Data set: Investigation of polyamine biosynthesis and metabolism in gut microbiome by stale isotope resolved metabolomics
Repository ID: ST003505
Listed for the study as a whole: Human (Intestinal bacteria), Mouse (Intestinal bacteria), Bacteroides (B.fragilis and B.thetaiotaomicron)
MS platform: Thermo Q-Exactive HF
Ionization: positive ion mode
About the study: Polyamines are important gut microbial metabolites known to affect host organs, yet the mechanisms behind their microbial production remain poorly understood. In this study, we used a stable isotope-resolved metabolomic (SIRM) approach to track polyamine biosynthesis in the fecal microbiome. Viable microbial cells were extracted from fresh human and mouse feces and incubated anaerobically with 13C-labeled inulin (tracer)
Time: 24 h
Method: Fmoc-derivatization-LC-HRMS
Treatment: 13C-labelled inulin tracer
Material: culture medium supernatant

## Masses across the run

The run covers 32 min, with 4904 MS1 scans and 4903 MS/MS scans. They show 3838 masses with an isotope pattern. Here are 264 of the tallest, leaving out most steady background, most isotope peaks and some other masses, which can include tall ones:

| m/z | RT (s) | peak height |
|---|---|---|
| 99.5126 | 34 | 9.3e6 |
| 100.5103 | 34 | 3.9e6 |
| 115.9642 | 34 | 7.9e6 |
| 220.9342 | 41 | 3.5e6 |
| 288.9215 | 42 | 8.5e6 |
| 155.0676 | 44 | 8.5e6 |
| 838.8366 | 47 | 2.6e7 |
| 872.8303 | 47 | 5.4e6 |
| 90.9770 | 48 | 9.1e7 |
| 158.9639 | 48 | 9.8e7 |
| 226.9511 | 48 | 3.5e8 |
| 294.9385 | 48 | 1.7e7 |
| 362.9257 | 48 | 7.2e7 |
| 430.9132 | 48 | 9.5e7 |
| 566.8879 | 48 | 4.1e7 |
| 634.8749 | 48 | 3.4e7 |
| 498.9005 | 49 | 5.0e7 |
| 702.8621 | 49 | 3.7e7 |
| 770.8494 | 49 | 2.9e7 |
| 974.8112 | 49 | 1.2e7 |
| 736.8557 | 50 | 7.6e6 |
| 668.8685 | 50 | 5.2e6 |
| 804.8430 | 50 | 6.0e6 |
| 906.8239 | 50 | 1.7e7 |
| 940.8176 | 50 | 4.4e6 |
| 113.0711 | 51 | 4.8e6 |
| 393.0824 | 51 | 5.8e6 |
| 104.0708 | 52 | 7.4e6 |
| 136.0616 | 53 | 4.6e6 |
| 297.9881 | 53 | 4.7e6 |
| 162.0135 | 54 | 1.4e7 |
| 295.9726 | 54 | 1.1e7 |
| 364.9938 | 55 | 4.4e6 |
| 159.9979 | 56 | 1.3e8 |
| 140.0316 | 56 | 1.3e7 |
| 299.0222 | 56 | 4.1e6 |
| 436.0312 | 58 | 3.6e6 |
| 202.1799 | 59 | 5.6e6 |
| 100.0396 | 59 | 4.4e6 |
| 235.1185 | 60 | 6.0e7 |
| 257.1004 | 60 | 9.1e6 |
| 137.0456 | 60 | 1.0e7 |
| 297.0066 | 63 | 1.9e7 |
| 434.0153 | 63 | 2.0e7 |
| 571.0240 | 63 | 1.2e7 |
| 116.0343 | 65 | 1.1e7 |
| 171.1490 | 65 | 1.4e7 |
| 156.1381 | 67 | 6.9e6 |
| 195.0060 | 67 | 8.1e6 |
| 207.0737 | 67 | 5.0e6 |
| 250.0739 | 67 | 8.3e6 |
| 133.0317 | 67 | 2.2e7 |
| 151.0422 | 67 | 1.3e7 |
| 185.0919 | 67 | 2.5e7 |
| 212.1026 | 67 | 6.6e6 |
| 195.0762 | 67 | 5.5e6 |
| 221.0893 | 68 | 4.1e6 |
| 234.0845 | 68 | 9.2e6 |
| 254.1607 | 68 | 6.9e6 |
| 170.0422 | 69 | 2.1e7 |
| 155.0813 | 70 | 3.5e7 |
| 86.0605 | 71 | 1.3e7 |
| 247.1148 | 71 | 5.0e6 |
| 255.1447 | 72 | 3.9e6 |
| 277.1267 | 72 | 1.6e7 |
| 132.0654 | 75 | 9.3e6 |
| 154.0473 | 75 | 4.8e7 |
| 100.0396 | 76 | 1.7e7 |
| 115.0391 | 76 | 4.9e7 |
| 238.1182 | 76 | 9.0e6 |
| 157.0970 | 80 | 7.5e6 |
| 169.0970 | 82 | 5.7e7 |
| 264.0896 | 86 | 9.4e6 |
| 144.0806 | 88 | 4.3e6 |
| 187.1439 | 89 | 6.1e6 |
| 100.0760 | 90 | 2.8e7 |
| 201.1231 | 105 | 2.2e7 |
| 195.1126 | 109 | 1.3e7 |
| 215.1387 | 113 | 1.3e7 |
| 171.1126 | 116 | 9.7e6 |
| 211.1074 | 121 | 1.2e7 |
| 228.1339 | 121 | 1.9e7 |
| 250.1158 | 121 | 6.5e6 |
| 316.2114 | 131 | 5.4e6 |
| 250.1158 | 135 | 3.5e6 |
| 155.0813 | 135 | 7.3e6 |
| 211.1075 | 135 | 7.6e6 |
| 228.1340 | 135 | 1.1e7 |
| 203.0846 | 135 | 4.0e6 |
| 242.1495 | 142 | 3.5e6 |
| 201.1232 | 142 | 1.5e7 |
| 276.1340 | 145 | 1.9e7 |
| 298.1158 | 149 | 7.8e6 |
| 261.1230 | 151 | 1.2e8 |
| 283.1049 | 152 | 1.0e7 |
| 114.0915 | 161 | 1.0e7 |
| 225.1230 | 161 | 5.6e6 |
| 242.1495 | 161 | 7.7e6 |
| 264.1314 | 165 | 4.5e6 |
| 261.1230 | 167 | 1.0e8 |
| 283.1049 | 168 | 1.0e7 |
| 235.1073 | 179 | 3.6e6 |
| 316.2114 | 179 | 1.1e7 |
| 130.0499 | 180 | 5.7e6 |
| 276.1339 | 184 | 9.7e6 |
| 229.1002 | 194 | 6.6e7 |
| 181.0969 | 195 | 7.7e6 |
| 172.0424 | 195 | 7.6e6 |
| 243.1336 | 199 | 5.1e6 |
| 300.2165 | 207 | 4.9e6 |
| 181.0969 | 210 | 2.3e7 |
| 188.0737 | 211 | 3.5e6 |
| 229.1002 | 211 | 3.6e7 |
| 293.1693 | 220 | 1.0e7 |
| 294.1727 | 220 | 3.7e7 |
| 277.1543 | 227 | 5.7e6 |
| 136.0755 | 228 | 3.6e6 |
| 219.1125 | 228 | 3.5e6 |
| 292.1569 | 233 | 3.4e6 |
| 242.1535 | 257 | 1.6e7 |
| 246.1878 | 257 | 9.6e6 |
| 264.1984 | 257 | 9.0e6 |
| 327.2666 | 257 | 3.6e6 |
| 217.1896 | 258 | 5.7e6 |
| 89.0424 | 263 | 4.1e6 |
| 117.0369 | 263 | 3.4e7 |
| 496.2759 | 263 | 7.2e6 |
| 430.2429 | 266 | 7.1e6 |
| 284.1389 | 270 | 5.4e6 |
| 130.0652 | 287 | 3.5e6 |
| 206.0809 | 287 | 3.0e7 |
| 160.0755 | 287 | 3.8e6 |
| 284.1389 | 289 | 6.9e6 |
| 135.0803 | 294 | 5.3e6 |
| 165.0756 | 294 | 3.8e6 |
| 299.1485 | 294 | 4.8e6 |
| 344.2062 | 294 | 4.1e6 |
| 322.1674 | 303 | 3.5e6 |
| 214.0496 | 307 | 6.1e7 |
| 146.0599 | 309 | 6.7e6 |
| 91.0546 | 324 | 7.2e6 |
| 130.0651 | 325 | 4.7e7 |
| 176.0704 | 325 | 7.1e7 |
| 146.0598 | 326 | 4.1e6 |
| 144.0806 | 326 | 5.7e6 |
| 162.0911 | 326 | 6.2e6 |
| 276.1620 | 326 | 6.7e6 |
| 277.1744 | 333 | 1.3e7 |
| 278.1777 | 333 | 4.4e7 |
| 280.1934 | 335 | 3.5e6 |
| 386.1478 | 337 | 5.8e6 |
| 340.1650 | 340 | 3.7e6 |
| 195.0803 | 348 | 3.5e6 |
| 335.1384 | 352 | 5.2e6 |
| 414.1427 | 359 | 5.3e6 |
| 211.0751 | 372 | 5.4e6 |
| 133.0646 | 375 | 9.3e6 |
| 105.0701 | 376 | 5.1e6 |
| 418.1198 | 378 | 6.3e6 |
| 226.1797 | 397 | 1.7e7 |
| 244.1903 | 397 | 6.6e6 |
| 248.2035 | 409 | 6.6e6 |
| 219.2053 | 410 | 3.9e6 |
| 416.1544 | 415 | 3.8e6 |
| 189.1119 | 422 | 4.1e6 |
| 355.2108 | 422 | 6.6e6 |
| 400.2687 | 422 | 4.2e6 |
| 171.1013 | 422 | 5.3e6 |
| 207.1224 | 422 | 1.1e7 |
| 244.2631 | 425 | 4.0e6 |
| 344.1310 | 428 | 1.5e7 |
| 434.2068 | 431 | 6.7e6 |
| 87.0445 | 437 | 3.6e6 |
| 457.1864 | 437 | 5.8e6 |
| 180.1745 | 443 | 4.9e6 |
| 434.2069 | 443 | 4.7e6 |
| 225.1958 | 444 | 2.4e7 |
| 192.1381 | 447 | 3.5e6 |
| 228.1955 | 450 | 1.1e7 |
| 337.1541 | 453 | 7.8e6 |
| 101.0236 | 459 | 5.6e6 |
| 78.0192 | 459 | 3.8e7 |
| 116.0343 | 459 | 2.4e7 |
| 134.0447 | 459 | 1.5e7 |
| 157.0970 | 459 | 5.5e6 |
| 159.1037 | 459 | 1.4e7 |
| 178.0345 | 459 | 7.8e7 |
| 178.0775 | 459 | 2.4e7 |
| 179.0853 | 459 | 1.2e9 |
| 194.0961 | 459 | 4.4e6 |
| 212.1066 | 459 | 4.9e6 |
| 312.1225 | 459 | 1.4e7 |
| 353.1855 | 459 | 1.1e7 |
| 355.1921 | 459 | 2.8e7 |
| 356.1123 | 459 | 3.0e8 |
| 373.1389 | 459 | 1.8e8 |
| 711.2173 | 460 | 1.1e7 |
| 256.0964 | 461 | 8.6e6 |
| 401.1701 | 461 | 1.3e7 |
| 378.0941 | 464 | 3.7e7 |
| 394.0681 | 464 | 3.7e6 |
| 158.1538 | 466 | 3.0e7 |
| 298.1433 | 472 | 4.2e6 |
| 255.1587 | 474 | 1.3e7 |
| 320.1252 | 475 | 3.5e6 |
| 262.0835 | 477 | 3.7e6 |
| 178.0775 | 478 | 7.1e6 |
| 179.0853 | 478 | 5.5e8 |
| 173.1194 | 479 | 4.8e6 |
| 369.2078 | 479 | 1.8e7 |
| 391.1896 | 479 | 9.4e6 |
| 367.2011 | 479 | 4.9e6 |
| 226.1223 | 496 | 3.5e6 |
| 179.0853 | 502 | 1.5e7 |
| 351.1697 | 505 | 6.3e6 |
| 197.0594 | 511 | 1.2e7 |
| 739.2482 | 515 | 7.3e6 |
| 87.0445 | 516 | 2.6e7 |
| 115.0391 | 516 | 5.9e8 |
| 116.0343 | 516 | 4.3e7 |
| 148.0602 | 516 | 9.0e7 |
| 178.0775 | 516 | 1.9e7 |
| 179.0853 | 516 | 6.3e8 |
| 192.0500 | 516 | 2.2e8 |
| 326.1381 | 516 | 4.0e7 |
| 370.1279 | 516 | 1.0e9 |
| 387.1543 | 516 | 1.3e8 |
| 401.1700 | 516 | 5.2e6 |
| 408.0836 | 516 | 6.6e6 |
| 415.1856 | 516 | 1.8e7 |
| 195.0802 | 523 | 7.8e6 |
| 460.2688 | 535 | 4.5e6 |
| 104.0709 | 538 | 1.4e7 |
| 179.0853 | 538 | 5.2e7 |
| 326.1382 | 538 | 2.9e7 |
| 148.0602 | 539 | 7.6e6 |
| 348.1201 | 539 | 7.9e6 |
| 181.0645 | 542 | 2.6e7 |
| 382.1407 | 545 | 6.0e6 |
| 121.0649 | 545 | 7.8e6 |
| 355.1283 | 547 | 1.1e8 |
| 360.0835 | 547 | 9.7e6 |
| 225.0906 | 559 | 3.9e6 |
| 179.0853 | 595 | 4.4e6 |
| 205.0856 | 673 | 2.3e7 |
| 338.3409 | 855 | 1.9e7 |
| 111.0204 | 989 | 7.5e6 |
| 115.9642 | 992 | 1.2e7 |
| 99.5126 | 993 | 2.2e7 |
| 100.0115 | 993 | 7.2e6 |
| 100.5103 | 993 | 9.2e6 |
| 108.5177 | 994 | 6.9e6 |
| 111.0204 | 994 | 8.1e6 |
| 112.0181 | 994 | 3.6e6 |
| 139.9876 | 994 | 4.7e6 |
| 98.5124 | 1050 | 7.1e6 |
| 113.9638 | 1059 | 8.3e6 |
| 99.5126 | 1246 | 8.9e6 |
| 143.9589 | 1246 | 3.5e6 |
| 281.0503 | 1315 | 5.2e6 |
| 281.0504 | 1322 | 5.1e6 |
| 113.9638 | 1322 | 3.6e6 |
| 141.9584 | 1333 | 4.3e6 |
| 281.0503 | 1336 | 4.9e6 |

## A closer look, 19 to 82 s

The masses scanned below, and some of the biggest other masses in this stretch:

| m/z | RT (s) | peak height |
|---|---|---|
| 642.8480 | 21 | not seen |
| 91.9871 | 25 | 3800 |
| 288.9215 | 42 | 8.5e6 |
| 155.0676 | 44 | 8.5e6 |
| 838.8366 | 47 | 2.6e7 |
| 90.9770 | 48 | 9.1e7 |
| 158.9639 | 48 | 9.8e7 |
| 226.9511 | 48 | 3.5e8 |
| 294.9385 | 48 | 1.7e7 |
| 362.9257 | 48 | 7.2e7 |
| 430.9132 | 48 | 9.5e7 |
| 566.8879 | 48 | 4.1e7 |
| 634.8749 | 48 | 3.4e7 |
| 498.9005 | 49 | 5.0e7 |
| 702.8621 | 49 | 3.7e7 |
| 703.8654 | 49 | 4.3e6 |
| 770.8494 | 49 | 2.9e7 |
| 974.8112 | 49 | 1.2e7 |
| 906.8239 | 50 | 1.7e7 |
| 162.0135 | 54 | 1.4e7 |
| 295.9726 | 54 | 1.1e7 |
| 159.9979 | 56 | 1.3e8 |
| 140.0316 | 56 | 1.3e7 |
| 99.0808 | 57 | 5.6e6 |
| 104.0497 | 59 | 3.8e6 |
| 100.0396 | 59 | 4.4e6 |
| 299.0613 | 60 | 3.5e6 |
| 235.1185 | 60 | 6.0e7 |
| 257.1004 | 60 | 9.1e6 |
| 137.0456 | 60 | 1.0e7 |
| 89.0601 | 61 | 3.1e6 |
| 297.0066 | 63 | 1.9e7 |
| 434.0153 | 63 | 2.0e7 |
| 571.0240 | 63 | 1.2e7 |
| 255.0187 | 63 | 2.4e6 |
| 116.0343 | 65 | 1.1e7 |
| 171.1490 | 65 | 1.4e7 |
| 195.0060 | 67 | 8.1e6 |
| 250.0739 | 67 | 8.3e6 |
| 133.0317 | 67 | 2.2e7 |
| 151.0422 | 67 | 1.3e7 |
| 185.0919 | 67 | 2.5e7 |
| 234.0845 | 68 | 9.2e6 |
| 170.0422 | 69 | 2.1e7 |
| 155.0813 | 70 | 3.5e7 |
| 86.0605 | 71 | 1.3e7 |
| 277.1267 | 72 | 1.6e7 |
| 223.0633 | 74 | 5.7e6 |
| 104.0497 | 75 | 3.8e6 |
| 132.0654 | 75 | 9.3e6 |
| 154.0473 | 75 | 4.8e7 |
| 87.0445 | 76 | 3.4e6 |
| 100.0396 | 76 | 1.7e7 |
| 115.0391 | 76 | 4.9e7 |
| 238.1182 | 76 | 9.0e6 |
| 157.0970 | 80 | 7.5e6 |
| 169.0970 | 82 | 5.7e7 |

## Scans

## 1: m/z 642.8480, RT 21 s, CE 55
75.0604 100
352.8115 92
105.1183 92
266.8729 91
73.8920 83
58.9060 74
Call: Reads as inorganic or metal-containing ion.

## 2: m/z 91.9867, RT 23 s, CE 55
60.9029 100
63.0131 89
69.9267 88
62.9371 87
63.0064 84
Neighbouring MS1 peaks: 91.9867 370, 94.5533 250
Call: Reads as inorganic or metal-containing ion.

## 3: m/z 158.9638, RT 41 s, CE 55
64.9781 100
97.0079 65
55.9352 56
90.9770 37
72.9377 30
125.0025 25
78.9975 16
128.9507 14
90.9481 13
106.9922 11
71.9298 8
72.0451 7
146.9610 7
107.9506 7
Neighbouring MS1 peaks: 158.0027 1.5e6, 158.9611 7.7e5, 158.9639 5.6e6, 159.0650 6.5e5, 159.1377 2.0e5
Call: Reads as salt cluster ion.

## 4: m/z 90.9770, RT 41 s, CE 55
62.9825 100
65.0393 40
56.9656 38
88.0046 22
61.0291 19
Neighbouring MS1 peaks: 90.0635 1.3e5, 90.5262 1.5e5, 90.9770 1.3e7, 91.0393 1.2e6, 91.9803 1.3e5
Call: Reads as salt cluster ion.

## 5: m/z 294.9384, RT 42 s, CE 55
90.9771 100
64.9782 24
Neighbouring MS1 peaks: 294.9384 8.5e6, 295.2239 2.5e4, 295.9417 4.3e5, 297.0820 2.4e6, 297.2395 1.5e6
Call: Reads as salt cluster ion.

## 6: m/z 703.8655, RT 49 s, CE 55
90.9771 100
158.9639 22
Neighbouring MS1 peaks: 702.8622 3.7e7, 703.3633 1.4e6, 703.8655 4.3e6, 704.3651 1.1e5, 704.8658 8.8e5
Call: Reads as salt cluster ion (C2H17NO17SNa15+).

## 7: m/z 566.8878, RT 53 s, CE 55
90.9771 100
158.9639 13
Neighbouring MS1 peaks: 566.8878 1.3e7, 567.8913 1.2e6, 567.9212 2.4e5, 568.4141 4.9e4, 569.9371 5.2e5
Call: Reads as salt cluster ion.

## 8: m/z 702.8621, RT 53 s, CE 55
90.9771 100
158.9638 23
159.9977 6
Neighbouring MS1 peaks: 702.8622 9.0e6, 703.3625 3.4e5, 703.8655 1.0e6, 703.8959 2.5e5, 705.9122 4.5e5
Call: Reads as salt cluster ion.

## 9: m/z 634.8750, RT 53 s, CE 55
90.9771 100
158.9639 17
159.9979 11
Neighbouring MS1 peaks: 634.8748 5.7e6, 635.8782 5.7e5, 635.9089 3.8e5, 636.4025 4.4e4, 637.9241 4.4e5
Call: Reads as salt cluster ion.

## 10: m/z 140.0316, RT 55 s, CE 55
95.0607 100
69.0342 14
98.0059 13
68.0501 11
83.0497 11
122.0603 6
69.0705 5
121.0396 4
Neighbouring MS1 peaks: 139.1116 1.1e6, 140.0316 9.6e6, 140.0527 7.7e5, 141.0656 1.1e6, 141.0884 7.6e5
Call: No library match. No formula scored well.

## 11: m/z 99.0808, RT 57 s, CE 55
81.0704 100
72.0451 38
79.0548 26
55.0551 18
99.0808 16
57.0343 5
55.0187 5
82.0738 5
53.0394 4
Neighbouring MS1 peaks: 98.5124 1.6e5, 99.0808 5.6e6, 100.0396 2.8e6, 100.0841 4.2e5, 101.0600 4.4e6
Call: C6H11O+; most likely C6H10O as [M+H]+. No structure assigned.
Structure candidates for C6H10O [M+H]+, most likely first:
- Cyclohexanone, O=C1CCCCC1 (25%)
- 3-methylcyclopentanone, CC1CCC(=O)C1 (8%)
- 4-hexen-3-one, CC=CC(=O)CC (7%)
- something else (60%)
Peak assignments:
- 53.0394 C4H5+ (loss of C2H6O)
- 55.0187 C3H3O+ (loss of C3H8)
- 55.0551 C4H7+ (loss of C2H4O)
- 57.0343 C3H5O+ (loss of C3H6)
- 81.0704 C6H9+ (loss of H2O)
- 99.0808 C6H11O+ precursor

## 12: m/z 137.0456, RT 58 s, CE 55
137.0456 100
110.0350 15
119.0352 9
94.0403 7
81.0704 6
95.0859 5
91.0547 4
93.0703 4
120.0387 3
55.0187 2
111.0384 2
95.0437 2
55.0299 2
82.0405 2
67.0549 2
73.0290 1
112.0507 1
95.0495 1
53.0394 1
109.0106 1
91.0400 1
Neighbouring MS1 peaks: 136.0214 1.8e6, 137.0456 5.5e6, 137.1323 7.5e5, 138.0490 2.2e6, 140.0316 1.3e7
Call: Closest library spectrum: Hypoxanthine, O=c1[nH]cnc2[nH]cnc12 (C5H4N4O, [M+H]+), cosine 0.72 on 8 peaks; too weak to name it. No formula scored well. Losses from the precursor: H2O to 119.0352, HCN to 110.0350, HNCO to 94.0403. Fragments with one fitting formula: 119.0352 C5H3N4+, 110.0350 C4H4N3O+, 95.0495 C6H7O+, 94.0403 C4H4N3+, 91.0547 C7H7+, 82.0405 C3H4N3+.

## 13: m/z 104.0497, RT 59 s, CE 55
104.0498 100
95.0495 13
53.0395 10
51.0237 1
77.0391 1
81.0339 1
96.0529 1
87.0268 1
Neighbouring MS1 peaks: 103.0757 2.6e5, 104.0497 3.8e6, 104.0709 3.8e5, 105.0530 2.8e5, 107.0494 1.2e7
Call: Best ion formula, uncertain: C7H6N+. The call may need more than this one scan.

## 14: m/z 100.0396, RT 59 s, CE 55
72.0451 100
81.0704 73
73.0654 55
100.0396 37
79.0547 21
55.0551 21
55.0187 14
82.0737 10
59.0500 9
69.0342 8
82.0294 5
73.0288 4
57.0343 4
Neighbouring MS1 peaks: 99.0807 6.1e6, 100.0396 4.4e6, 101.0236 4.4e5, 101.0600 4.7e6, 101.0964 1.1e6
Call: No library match. No formula scored well. Losses from the precursor: CO to 72.0451, CH3NO to 55.0187.

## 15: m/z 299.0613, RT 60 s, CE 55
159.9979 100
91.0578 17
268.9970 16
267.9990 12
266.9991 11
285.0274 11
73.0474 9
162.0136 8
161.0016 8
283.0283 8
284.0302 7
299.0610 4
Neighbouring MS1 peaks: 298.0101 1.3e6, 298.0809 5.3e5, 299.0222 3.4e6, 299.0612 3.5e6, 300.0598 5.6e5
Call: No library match. Ranked ion formulas (unconfirmed): C12H16N2O3PS+ 0.21; C13H16ClN2O2S+ 0.12. The spectrum may be mixed.

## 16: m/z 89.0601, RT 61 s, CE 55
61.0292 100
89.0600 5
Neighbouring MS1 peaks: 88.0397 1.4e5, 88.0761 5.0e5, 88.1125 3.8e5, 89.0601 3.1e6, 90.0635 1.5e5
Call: C4H9O2+; most likely C4H8O2 as [M+H]+. No structure assigned.
Structure candidates for C4H8O2 [M+H]+, most likely first:
- Ethyl acetate, CCOC(C)=O (41%)
- 2-methoxy-3-methyloxirane, COC1OC1C (5%)
- 2-methyloxetan-2-ol, CC1(O)CCO1 (4%)
- something else (50%)
Peak assignments:
- 61.0292 C2H5O2+ (loss of C2H4)
- 89.0600 C4H9O2+ precursor

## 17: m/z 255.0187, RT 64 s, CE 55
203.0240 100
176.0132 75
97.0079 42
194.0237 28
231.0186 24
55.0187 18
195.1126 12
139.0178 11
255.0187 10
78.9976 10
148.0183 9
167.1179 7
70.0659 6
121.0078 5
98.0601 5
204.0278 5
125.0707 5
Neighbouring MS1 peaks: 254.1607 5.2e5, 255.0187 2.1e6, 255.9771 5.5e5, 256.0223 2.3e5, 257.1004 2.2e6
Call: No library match. No formula scored well.

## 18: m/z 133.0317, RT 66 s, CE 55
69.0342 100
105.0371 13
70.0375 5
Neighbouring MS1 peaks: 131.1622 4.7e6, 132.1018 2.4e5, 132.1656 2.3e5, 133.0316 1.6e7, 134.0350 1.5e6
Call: Best ion formula, uncertain: C5H9O2S+.
Structure candidates for C5H8O2S [M+H]+, most likely first:
- methylsulfanyl 2-methylprop-2-enoate, C=C(C)C(=O)OSC (37%)
- something else (63%)
Peak assignments:
- 69.0342 C4H5O+ (loss of CH4OS)
- 105.0371 C4H9OS+ (loss of CO)

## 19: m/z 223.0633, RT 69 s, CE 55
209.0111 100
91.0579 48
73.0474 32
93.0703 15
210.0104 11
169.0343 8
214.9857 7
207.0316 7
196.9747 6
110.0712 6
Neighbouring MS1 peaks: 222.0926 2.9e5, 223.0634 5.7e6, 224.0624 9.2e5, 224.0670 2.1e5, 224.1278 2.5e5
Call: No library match. No formula scored well. Fragments with one fitting formula: 110.0712 C5H8N3+, 93.0703 C7H9+.

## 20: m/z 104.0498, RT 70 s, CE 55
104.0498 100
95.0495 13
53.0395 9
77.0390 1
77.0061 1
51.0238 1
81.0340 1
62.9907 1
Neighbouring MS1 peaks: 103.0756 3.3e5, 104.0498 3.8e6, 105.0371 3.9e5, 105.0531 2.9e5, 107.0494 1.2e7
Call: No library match. No formula scored well. Fragments with one fitting formula: 77.0390 C6H5+.

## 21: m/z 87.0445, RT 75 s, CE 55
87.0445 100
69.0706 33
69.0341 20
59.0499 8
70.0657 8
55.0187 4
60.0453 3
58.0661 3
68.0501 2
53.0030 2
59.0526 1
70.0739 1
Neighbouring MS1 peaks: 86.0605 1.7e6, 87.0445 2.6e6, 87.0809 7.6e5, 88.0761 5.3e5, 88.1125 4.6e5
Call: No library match. No formula scored well. Losses from the precursor: H2O to 69.0341, CO to 59.0499, CH4O to 55.0187.

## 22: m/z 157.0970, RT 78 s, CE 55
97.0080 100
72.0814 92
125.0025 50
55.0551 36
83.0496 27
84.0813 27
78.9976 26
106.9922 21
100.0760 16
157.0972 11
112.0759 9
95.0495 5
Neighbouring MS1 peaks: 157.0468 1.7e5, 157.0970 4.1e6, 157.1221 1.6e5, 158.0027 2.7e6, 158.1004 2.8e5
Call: C7H13N2O2+; most likely C7H12N2O2 as [M+H]+. No structure assigned.
Structure candidates for C7H12N2O2 [M+H]+, most likely first:
- CC(C)C1NC(=O)CNC1=O (9%)
- 3-propylpiperazine-2,5-dione, CCCC1NC(=O)CNC1=O (4%)
- something else (87%)
Peak assignments:
- 55.0551 C4H7+ (loss of C3H6N2O2)
- 72.0814 C4H10N+ (loss of C3H3NO2)
- 83.0496 C5H7O+ (loss of C2H6N2O)
- 84.0813 C5H10N+ (loss of C2H3NO2)
- 95.0495 C6H7O+ (loss of CH6N2O)
- 100.0760 C5H10NO+ (loss of C2H3NO)
- 112.0759 C6H10NO+ (loss of CH3NO)
- 157.0972 C7H13N2O2+ precursor

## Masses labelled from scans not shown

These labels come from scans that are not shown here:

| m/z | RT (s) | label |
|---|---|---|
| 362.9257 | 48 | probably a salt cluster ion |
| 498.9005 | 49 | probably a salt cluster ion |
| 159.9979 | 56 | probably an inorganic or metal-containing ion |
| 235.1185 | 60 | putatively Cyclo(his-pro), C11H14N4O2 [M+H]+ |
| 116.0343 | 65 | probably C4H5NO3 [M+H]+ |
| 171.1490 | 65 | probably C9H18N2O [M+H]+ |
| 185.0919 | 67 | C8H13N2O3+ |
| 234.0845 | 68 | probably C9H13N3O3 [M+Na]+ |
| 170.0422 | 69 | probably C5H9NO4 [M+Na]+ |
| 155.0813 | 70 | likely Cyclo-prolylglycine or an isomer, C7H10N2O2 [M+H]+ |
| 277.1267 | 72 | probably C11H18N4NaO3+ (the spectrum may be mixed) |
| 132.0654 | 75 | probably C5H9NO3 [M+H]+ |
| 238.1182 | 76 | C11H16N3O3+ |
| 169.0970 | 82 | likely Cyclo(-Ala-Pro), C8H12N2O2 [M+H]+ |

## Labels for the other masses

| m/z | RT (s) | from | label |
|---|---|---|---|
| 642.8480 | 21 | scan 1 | probably an inorganic or metal-containing ion (not in the survey scan, so doubtful) |
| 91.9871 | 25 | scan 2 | probably an inorganic or metal-containing ion |
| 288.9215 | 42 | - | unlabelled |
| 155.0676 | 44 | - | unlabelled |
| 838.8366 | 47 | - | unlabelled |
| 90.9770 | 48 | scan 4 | probably a salt cluster ion |
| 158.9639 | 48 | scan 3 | probably a salt cluster ion |
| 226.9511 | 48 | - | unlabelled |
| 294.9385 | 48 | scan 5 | probably a salt cluster ion |
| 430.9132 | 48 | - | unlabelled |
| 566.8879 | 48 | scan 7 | probably a salt cluster ion |
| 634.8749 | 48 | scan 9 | probably a salt cluster ion |
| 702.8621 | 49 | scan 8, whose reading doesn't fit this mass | unlabelled |
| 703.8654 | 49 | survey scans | probably an isotope peak of 702.8621 |
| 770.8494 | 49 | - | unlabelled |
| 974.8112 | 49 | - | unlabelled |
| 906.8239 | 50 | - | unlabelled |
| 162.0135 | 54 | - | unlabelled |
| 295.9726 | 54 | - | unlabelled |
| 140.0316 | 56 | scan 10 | unlabelled |
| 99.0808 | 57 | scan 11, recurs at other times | probably C6H10O [M+H]+ (perhaps background, or a peak's tail) |
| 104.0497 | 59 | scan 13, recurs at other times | tentatively C7H6N+ (perhaps background, or a peak's tail) |
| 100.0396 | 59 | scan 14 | unlabelled |
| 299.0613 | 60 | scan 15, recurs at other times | unlabelled (perhaps background, or a peak's tail) |
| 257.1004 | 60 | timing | probably [M+Na]+ of the molecule that gives 235.1185 (putatively Cyclo(his-pro)) |
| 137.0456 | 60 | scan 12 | unlabelled |
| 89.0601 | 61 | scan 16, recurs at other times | probably C4H8O2 [M+H]+ (perhaps background, or a peak's tail) |
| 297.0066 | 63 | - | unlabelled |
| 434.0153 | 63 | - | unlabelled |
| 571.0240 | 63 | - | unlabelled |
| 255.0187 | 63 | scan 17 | unlabelled |
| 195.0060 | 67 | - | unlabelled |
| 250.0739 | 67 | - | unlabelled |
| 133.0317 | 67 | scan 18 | tentatively C5H9O2S+ |
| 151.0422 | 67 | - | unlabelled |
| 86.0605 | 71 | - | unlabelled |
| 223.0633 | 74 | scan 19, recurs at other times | unlabelled (perhaps background, or a peak's tail) |
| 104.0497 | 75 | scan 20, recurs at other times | unlabelled (perhaps background, or a peak's tail) |
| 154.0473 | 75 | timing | probably [M+Na]+ of the molecule that gives 132.0654 (C5H9NO3) |
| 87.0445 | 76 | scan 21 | unlabelled |
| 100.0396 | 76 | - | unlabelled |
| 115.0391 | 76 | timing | probably [M+H-NH3]+ of the molecule that gives 132.0654 (C5H9NO3) |
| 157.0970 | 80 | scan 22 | probably C7H12N2O2 [M+H]+ |

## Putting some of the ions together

- At 60 s, 2 masses probably come from one molecule, putatively Cyclo(his-pro) (C11H14N4O2): 235.1185 [M+H]+ and 257.1004 [M+Na]+.
- At 75 s, 3 masses probably come from one molecule, C5H9NO3: 132.0654 [M+H]+, 154.0473 [M+Na]+ and 115.0391 [M+H-NH3]+.